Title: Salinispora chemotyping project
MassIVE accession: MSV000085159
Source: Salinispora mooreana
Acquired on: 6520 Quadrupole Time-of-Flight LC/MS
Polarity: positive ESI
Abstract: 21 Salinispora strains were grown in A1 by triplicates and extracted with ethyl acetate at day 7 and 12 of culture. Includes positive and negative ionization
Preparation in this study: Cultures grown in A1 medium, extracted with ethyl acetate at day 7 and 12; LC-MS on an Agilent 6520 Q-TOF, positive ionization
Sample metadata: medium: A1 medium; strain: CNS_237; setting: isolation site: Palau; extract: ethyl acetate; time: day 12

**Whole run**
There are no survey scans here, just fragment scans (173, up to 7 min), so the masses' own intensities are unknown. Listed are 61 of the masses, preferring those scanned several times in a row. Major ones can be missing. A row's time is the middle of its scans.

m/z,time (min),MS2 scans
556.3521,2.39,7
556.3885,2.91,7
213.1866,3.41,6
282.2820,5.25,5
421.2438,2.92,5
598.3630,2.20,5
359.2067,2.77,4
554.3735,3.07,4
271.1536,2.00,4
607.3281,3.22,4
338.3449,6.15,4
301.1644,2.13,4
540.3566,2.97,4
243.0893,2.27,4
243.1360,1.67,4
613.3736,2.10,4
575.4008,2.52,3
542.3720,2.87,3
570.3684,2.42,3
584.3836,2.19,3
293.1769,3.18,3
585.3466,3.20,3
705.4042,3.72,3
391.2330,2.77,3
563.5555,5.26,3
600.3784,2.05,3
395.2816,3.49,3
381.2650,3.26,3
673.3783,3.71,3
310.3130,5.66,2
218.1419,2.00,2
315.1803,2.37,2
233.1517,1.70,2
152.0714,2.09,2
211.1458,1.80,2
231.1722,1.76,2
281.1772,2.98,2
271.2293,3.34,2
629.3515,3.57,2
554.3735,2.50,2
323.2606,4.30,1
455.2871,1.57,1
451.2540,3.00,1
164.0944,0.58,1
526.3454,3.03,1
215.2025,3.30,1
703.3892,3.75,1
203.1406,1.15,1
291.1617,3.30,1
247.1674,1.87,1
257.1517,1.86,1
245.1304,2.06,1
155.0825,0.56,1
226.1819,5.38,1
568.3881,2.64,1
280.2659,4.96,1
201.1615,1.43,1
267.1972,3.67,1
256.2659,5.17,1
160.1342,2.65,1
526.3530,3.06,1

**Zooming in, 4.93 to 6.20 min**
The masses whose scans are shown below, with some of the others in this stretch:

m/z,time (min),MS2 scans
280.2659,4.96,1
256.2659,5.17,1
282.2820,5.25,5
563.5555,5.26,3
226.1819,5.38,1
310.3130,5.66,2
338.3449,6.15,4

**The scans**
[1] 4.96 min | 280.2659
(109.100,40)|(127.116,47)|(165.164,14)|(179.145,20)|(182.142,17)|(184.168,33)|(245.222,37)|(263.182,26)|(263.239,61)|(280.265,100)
Ion formula probably C18H34NO+.

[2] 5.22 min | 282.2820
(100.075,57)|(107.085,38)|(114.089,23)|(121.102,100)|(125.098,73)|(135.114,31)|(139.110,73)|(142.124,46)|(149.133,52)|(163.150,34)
The ion is C18H36NO+. A better scan would help confirm this. Some main peaks are unassigned, so the spectrum may be mixed.

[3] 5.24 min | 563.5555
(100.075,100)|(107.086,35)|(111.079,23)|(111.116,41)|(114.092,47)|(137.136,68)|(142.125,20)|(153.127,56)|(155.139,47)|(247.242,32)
The ion is C36H71N2O2+. A better scan would help confirm this. (p = 0.91).
Assigned peaks:
- 247.242 = C18H31+
- 153.127 = C10H17O+
- 114.092 = C6H12NO+
- 111.116 = C8H15+
- 111.079 = C7H11O+
- 107.086 = C8H11+
- 100.075 = C5H10NO+

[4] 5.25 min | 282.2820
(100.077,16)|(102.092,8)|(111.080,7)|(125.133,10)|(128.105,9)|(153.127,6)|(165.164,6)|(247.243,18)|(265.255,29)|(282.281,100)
Precursor loses NH3 to 265.255, H2O + NH3 to 247.243.

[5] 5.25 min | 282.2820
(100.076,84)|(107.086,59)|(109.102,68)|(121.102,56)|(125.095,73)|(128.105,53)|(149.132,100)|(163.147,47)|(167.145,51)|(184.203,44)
Likely formula C18H35NO ([M+H]+, ion C18H36NO+). A better scan would help confirm this. (p = 0.81).
Assigned peaks:
- 149.132 = C11H17+
- 125.095 = C8H13O+
- 121.102 = C9H13+
- 107.086 = C8H11+
- 100.076 = C5H10NO+

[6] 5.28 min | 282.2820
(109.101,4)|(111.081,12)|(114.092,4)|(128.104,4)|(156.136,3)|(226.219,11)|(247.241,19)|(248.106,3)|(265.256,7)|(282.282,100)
Precursor loses C4H8 to 226.219.

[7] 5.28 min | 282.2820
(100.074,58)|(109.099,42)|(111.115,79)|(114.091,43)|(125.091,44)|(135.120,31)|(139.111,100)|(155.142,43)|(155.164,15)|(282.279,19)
The ion is C18H36NO+. A better scan would help confirm this.

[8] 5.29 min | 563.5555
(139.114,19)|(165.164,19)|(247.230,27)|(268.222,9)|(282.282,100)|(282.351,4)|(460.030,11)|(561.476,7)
Elutes with scan 5, and the two masses fit one molecule, C18H35NO, as [M+H]+ there and [2M+H]+ here. The ion is then C36H71N2O2+.

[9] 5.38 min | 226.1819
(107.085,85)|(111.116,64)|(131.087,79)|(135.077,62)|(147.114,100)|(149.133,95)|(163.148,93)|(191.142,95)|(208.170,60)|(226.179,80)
Ion formula probably C13H24NO2+. (p = 0.80).
Assigned peaks:
- 226.179 = precursor
- 208.170 = C13H22NO+
- 191.142 = C13H19O+
- 163.148 = C12H19+
- 149.133 = C11H17+
- 111.116 = C8H15+
- 107.085 = C8H11+

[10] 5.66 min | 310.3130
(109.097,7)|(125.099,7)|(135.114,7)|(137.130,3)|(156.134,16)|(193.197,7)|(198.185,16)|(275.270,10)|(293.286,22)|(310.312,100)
Ion formula probably C20H40NO+.

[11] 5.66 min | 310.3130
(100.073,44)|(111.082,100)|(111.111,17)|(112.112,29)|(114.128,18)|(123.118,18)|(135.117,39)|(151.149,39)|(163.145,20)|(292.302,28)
The ion is C20H40NO+. A better scan would help confirm this.

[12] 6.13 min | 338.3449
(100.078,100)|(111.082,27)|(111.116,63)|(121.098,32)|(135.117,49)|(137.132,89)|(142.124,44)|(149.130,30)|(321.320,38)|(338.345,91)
Fragments with one fitting formula: 137.132 C10H17+, 135.117 C10H15+, 111.116 C8H15+.

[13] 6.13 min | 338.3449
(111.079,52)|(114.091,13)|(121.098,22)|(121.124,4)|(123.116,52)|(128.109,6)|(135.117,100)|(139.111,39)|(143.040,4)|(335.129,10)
Likely formula C22H43NO ([M+H]+, ion C22H44NO+). (p = 0.70).
Assigned peaks:
- 139.111 = C9H15O+
- 135.117 = C10H15+
- 123.116 = C9H15+
- 114.091 = C6H12NO+

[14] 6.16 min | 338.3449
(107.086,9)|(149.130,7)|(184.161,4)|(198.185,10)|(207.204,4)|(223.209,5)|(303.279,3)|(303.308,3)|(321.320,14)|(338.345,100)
Precursor loses H2O + NH3 to 303.308. Fragments with one fitting formula: 107.086 C8H11+.

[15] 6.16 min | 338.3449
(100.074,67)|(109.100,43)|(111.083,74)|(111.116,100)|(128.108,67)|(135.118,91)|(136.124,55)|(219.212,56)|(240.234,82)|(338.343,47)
Ion formula probably C22H44NO+. A better scan would help confirm this.

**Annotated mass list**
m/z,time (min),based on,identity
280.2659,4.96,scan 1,tentatively C18H34NO+
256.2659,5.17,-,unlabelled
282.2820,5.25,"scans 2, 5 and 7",probably C18H35NO [M+H]+
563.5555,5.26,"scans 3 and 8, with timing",probably [2M+H]+ of the molecule that gives 282.2820 (C18H35NO)
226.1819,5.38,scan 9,tentatively C13H24NO2+
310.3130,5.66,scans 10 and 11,tentatively C20H40NO+
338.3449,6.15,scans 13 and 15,probably C22H43NO [M+H]+

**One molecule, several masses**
- At 5.25 min, 2 masses probably come from one molecule, C18H35NO: 282.2820 [M+H]+ and 563.5555 [2M+H]+.